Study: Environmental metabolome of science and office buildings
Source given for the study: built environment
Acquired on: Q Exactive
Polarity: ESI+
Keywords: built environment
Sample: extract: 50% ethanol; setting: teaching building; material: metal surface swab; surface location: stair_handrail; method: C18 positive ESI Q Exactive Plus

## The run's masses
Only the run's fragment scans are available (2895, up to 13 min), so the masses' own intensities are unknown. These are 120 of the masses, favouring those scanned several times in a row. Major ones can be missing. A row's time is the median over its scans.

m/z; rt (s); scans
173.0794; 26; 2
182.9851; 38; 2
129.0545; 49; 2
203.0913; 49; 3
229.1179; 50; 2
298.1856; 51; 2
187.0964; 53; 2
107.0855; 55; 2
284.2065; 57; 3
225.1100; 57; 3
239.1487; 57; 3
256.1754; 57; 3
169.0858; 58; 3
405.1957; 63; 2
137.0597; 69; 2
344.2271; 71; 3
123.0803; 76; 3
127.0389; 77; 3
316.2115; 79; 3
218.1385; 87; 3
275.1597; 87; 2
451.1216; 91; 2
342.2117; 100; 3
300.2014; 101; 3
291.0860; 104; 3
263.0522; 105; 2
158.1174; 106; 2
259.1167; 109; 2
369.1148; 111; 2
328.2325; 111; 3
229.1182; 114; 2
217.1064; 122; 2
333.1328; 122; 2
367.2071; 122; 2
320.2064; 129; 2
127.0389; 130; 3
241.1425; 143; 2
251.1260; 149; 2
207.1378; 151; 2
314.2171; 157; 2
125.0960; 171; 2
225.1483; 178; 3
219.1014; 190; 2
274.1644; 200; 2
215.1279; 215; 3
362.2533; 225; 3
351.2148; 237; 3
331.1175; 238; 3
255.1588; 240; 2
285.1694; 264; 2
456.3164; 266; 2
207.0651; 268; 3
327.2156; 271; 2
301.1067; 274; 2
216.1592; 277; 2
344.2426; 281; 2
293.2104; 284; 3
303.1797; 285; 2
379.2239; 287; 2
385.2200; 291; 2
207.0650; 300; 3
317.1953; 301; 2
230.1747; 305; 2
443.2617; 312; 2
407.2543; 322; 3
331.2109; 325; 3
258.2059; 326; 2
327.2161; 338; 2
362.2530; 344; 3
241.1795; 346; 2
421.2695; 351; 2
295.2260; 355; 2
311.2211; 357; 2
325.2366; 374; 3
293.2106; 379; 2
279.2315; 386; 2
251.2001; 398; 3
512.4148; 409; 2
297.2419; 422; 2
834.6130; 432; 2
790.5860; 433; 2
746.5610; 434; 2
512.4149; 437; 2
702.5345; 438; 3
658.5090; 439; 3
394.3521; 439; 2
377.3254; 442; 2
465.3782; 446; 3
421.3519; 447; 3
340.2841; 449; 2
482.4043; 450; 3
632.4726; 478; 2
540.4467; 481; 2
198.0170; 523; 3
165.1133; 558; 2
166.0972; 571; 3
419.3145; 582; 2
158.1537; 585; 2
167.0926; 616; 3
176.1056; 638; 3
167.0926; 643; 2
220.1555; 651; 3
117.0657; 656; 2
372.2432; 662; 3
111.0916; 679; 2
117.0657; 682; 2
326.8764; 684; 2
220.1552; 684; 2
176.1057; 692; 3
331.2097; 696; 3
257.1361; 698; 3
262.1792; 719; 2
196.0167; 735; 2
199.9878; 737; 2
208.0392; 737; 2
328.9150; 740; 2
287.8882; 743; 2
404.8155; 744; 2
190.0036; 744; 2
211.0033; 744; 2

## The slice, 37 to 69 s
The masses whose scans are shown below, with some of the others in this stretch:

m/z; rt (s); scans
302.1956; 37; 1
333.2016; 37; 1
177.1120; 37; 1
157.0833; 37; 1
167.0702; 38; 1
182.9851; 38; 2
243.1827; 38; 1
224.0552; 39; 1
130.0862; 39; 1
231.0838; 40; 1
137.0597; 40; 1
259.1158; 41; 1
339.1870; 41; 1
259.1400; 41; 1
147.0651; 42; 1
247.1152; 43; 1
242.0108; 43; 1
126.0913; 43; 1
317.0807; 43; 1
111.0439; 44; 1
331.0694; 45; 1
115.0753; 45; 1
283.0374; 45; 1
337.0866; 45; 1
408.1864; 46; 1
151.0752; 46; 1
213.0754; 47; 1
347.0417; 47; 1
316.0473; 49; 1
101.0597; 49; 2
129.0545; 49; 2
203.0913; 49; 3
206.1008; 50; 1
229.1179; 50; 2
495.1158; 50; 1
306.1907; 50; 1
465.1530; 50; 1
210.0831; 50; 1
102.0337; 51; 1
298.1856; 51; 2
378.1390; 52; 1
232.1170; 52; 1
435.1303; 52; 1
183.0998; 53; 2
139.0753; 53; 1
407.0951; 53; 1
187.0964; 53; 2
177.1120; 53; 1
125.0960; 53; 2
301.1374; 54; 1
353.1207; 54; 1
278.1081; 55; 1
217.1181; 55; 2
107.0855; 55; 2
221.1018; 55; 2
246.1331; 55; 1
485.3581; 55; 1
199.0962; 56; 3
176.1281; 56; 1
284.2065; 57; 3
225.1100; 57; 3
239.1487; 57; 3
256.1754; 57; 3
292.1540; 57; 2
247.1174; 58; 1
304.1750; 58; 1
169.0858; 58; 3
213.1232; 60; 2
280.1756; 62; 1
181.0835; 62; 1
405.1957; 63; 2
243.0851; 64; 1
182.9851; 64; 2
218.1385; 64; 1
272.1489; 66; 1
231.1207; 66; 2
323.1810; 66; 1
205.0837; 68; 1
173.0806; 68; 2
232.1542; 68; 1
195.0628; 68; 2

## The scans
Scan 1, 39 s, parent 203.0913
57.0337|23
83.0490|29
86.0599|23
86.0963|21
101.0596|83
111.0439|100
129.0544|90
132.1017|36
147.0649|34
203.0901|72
Losses from the precursor: C6H10O4 to 57.0337. By mass alone: 147.0649 C6H11O4+, 129.0544 C6H9O3+, 111.0439 C6H7O2+, 101.0596 C5H9O2+, 86.0599 C4H8NO+, 83.0490 C5H7O+, 57.0337 C3H5O+.

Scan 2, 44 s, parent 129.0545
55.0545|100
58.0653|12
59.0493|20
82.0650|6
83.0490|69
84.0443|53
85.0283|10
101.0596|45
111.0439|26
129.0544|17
Ion C6H9O3+, likely [M+H]+ of C6H8O3; structure open. Class: Lactones.
Peak assignments:
- 55.0545: C4H7+
- 59.0493: C3H7O+
- 83.0490: C5H7O+
- 85.0283: C4H5O2+
- 101.0596: C5H9O2+
- 111.0439: C6H7O2+
- 129.0544: C6H9O3+ precursor
Candidates for C6H8O3 [M+H]+, with the chance of each:
- Oxepane-2,7-dione, O=C1CCCCC(=O)O1, p=14%
- not listed, p=86%

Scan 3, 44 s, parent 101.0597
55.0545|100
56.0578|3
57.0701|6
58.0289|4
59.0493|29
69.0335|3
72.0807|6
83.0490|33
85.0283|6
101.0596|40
Composition C5H9O2+; not identified further. Class: Lactones. May be an in-source fragment.
Peak assignments:
- 55.0545: C4H7+
- 57.0701: C4H9+
- 59.0493: C3H7O+
- 83.0490: C5H7O+
- 85.0283: C4H5O2+
- 101.0596: C5H9O2+ precursor

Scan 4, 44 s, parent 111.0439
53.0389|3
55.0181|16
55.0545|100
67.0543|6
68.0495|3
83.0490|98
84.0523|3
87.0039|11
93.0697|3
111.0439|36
Elutes with scan 2, and the two masses fit one molecule, C6H8O3, as [M+H]+ there and [M+H-H2O]+ here. The ion is then C6H7O2+.
Peak assignments:
- 55.0181: C3H3O+
- 55.0545: C4H7+
- 67.0543: C5H7+
- 83.0490: C5H7O+
- 111.0439: C6H7O2+ precursor

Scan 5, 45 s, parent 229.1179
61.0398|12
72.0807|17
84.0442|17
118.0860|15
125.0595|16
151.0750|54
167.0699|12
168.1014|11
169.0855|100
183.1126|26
Composition C10H17N2O4+; not identified further. Class: Carboxylic acids and derivatives.
Peak assignments:
- 72.0807: C4H10N+
- 84.0442: C4H6NO+
- 118.0860: C5H12NO2+
- 125.0595: C7H9O2+
- 151.0750: C9H11O2+
- 167.0699: C9H11O3+
- 168.1014: C9H14NO2+
- 169.0855: C9H13O3+
- 183.1126: C9H15N2O2+

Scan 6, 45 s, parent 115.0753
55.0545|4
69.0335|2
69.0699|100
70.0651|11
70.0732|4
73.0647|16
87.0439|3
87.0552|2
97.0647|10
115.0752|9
Gamma-Caprolactone, C6H10O2, [M+H]+, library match (level 2). SMILES CCC1CCC(=O)O1. Class: Organoheterocyclic compounds / Lactones.
Peak assignments:
- 55.0545: C4H7+
- 69.0699: C5H9+
- 73.0647: C4H9O+
- 97.0647: C6H9O+
- 115.0752: C6H11O2+ precursor

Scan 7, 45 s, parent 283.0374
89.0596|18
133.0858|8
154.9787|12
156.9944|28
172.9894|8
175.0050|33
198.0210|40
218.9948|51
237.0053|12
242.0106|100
Reads as iron adduct ion (FeC10H15N2O4+).

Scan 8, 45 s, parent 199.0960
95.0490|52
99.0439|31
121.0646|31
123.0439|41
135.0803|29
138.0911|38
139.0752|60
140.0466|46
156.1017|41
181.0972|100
Losses from the precursor: C2H4O2 to 139.0752, CH2O2 + H2O to 135.0803. By mass alone: 138.0911 C8H12NO+, 135.0803 C9H11O+, 123.0439 C7H7O2+, 121.0646 C8H9O+, 99.0439 C5H7O2+, 95.0490 C6H7O+.

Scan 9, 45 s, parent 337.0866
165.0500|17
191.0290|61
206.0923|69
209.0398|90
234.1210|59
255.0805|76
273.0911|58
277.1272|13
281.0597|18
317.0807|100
Losses from the precursor: HF to 317.0807, C6H10O4 to 191.0290.

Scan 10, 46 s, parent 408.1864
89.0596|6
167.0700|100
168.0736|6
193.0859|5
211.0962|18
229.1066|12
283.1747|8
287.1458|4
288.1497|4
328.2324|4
Tentatively COc1cc(CC(O)CO)cc(OC)c1OC1OC(CO)C(O)C(O)C1O or a related isomer (C17H26O10, [M+NH4]+).
Peak assignments:
- 89.0596: C4H9O2+
- 167.0700: C9H11O3+
- 193.0859: C11H13O3+
- 211.0962: C11H15O4+
- 229.1066: C11H17O5+
- 283.1747: C12H27O7+

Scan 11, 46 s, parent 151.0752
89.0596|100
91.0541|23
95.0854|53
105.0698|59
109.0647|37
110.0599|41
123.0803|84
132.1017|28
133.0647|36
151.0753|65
Composition C9H11O2+; not identified further.
Peak assignments:
- 91.0541: C7H7+
- 95.0854: C7H11+
- 105.0698: C8H9+
- 109.0647: C7H9O+
- 123.0803: C8H11O+
- 133.0647: C9H9O+
- 151.0753: C9H11O2+ precursor

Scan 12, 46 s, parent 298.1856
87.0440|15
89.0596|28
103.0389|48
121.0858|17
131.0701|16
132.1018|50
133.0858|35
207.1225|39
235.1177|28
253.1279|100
Tentative composition C12H28NO7+.
Peak assignments:
- 87.0440: C4H7O2+
- 89.0596: C4H9O2+
- 103.0389: C4H7O3+
- 121.0858: C5H13O3+
- 131.0701: C6H11O3+
- 133.0858: C6H13O3+
- 207.1225: C9H19O5+
- 235.1177: C10H19O6+
- 253.1279: C10H21O7+

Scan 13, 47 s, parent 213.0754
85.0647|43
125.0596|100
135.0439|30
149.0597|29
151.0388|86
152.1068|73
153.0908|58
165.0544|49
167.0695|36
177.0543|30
Ion C10H13O5+, likely [M+H]+ of C10H12O5; structure open.
Peak assignments:
- 85.0647: C5H9O+
- 125.0596: C7H9O2+
- 135.0439: C8H7O2+
- 149.0597: C9H9O2+
- 151.0388: C8H7O3+
- 165.0544: C9H9O3+
- 167.0695: C9H11O3+
- 177.0543: C10H9O3+

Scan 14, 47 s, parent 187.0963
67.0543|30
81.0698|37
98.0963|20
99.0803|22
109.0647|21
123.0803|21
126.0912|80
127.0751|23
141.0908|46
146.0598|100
Ion C9H15O4+, likely [M+H]+ of C9H14O4; structure open.
Peak assignments:
- 67.0543: C5H7+
- 81.0698: C6H9+
- 99.0803: C6H11O+
- 109.0647: C7H9O+
- 123.0803: C8H11O+
- 127.0751: C7H11O2+
- 141.0908: C8H13O2+

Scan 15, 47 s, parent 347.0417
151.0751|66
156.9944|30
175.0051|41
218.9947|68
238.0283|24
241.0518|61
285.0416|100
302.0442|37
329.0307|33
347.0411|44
Losses from the precursor: H2O to 329.0307.

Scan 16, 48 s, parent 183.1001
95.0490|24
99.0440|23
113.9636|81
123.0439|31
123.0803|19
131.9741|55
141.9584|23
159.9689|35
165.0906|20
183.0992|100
Losses from the precursor: H2O to 165.0906. By mass alone: 123.0803 C8H11O+, 123.0439 C7H7O2+, 99.0440 C5H7O2+, 95.0490 C6H7O+.

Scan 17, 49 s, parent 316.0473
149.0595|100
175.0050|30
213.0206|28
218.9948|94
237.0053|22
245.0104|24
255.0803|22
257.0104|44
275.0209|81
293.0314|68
Reads as calcium adduct ion (CaC8H19NO7Cl+).

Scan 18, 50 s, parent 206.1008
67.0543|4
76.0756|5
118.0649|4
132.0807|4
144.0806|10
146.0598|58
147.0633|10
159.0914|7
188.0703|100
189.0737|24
[M+H]+ of C11H12N2O2, probably Tryptophan, NC(Cc1c[nH]c2ccccc12)C(=O)O. Class: Indoles and derivatives. The selected precursor is its M+1 isotope peak.

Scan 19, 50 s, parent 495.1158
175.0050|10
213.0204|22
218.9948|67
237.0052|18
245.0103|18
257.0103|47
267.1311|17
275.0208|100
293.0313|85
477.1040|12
Reads as iron adduct ion (FeC18H31O12+).

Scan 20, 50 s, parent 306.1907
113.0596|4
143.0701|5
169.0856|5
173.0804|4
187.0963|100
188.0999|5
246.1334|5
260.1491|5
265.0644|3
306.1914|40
Tentative composition C14H28NO6+. This spectrum alone may not be enough to confirm it.
Peak assignments:
- 113.0596: C6H9O2+
- 143.0701: C7H11O3+
- 187.0963: C9H15O4+
- 246.1334: C11H20NO5+
- 260.1491: C12H22NO5+
- 306.1914: C14H28NO6+ precursor

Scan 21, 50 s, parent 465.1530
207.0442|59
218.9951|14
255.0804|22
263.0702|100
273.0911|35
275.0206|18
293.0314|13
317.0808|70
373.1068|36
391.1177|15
Formula candidates: C20H26N4O7P+, score 0.16.

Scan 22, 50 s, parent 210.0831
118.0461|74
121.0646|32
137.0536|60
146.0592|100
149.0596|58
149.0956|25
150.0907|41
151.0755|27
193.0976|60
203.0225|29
By mass alone: 150.0907 C9H12NO+, 149.0956 C10H13O+.

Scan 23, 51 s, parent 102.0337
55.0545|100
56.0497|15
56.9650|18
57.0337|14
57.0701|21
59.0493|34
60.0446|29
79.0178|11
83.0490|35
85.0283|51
No confident match or formula.

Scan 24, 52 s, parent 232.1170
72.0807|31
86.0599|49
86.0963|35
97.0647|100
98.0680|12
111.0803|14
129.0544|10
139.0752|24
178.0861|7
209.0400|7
Ion C10H18NO5+, likely [M+H]+ of C10H17NO5; structure open.
Peak assignments:
- 72.0807: C4H10N+
- 86.0599: C4H8NO+
- 86.0963: C5H12N+
- 97.0647: C6H9O+
- 111.0803: C7H11O+
- 129.0544: C6H9O3+
- 139.0752: C8H11O2+
- 178.0861: C10H12NO2+

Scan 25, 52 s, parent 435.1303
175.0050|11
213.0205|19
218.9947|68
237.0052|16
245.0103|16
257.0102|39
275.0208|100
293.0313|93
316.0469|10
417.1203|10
Formula candidates: C17H24N4NaO6S+, score 0.08.

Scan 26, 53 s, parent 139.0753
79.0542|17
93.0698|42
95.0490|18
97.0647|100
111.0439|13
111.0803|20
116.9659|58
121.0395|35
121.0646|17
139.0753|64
Composition C8H11O2+; not identified further. May be an in-source fragment.
Peak assignments:
- 79.0542: C6H7+
- 93.0698: C7H9+
- 95.0490: C6H7O+
- 97.0647: C6H9O+
- 111.0439: C6H7O2+
- 111.0803: C7H11O+
- 121.0646: C8H9O+
- 139.0753: C8H11O2+ precursor

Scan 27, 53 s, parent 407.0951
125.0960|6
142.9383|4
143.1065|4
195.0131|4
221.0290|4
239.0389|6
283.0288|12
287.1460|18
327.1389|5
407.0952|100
Losses from the precursor: SO3 to 327.1389. By mass alone: 143.1065 C8H15O2+, 125.0960 C8H13O+.

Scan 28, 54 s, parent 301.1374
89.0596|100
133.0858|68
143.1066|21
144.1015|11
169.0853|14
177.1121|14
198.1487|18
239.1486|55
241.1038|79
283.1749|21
By mass alone: 144.1015 C7H14NO2+, 143.1066 C8H15O2+, 133.0858 C6H13O3+, 89.0596 C4H9O2+.

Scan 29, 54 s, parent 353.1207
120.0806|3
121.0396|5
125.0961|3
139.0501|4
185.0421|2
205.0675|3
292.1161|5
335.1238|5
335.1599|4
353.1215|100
By mass alone: 139.0501 C6H7N2O2+, 125.0961 C8H13O+, 120.0806 C8H10N+.

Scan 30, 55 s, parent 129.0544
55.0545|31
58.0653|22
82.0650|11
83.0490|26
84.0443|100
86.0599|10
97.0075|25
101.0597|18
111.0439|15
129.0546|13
Ion C6H9O3+, likely [M+H]+ of C6H8O3; structure open.

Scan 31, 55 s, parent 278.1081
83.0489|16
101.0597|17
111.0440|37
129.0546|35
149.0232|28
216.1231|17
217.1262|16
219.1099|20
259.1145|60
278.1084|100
Unassigned.

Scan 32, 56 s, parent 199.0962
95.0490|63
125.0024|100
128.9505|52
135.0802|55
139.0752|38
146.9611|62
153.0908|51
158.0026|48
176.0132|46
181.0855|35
Ion C10H15O4+, likely [M+H]+ of C10H14O4; structure open.
Peak assignments:
- 95.0490: C6H7O+
- 135.0802: C9H11O+
- 139.0752: C8H11O2+
- 153.0908: C9H13O2+
- 181.0855: C10H13O3+
Candidates for C10H14O4 [M+H]+, with the chance of each:
- 1-(2-methyl-5-oxooxolan-2-yl)pentane-1,4-dione, CC(=O)CCC(=O)C1(C)CCC(=O)O1, p=35%
- 2-(3-carboxy-2-hydroxypropyl)-3-methyl-2-cyclopentenone, CC1=C(CC(O)CC(=O)O)C(=O)CC1, p=6%
- Stagonolide d, CC1OC(=O)CCC(O)C=CC2OC12, p=4%
- not listed, p=55%

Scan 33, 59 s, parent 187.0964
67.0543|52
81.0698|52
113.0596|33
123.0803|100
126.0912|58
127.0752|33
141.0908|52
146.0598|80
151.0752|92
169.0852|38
Ion C9H15O4+, likely [M+H]+ of C9H14O4; structure open.
Peak assignments:
- 67.0543: C5H7+
- 81.0698: C6H9+
- 113.0596: C6H9O2+
- 123.0803: C8H11O+
- 127.0752: C7H11O2+
- 141.0908: C8H13O2+
- 151.0752: C9H11O2+
- 169.0852: C9H13O3+

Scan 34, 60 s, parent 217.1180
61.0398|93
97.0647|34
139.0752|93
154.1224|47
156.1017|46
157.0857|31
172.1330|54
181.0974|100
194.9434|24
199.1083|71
Ion C9H17N2O4+, likely [M+H]+ of C9H16N2O4; structure open.
Peak assignments:
- 97.0647: C6H9O+
- 139.0752: C8H11O2+
- 156.1017: C8H14NO2+
- 157.0857: C8H13O3+
- 181.0974: C9H13N2O2+
- 199.1083: C9H15N2O3+

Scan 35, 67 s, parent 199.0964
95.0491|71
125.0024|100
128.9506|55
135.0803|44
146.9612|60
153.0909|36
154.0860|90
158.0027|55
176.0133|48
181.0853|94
Ion C10H15O4+, likely [M+H]+ of C10H14O4; structure open. Much of the strong signal is not assigned to this ion.

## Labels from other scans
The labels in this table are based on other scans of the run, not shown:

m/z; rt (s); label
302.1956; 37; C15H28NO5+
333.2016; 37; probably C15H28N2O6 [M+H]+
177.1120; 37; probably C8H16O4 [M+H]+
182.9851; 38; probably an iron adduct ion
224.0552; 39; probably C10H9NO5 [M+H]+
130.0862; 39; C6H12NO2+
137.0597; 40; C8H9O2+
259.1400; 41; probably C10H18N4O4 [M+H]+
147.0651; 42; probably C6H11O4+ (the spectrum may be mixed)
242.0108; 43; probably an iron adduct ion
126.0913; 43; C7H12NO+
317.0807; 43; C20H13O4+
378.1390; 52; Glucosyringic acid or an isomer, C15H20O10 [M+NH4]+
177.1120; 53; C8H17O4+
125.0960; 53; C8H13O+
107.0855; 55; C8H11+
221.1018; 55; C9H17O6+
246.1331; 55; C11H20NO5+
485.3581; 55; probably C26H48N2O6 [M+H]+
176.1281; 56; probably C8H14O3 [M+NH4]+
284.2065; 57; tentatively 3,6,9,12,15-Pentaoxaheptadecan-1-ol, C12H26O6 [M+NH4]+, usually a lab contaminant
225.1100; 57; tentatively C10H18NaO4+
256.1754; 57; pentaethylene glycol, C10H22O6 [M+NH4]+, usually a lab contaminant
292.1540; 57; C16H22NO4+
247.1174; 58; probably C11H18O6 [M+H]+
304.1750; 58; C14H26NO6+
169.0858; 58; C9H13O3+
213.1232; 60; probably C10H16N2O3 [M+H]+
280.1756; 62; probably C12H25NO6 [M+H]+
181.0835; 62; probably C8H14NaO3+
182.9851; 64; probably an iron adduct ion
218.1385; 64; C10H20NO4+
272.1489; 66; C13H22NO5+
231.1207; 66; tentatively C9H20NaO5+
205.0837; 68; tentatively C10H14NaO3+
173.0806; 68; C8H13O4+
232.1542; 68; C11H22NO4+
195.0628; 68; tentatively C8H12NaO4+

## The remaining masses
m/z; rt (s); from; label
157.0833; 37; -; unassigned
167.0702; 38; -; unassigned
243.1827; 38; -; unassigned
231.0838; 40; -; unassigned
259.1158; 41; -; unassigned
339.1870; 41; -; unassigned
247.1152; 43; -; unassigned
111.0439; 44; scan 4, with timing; probably [M+H-H2O]+ of the molecule that gives 129.0545 (C6H8O3)
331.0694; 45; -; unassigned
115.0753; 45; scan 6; putatively Gamma-Caprolactone, C6H10O2 [M+H]+
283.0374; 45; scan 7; probably an iron adduct ion
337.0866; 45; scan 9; unassigned
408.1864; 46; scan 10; tentatively COc1cc(CC(O)CO)cc(OC)c1OC1OC(CO)C(O)C(O)C1O or an isomer, C17H26O10 [M+NH4]+
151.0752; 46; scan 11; C9H11O2+
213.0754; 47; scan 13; probably C10H12O5 [M+H]+
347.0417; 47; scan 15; unassigned
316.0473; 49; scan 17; probably a calcium adduct ion
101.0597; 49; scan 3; C5H9O2+
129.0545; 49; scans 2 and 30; probably C6H8O3 [M+H]+
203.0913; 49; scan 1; unassigned
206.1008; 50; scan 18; perhaps an isotope peak of C11H13N2O2+
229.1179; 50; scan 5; C10H17N2O4+
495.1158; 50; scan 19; probably an iron adduct ion
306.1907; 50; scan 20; tentatively C14H28NO6+
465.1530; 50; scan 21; unassigned
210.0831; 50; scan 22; unassigned
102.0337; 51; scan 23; unassigned
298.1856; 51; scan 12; tentatively C12H28NO7+
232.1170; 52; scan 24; probably C10H17NO5 [M+H]+
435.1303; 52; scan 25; unassigned
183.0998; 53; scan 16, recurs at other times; unassigned (perhaps background, or a peak's tail)
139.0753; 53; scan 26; C8H11O2+
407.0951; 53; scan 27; unassigned
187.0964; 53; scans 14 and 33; probably C9H14O4 [M+H]+
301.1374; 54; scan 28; unassigned
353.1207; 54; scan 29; unassigned
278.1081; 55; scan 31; unassigned
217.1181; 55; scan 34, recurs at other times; probably C9H16N2O4 [M+H]+ (perhaps background, or a peak's tail)
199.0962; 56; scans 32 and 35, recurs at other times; probably C10H14O4 [M+H]+ (perhaps background, or a peak's tail)
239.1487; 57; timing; probably [M+H]+ of the molecule that gives 256.1754 (pentaethylene glycol), usually a lab contaminant
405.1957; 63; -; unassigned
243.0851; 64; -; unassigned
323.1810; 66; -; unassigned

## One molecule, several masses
- At 49 s, 2 masses probably come from one molecule, C6H8O3: 129.0545 [M+H]+ and 111.0439 [M+H-H2O]+.
- At 57 s, 2 masses probably come from one molecule, pentaethylene glycol (C10H22O6), usually a lab contaminant: 256.1754 [M+NH4]+ and 239.1487 [M+H]+.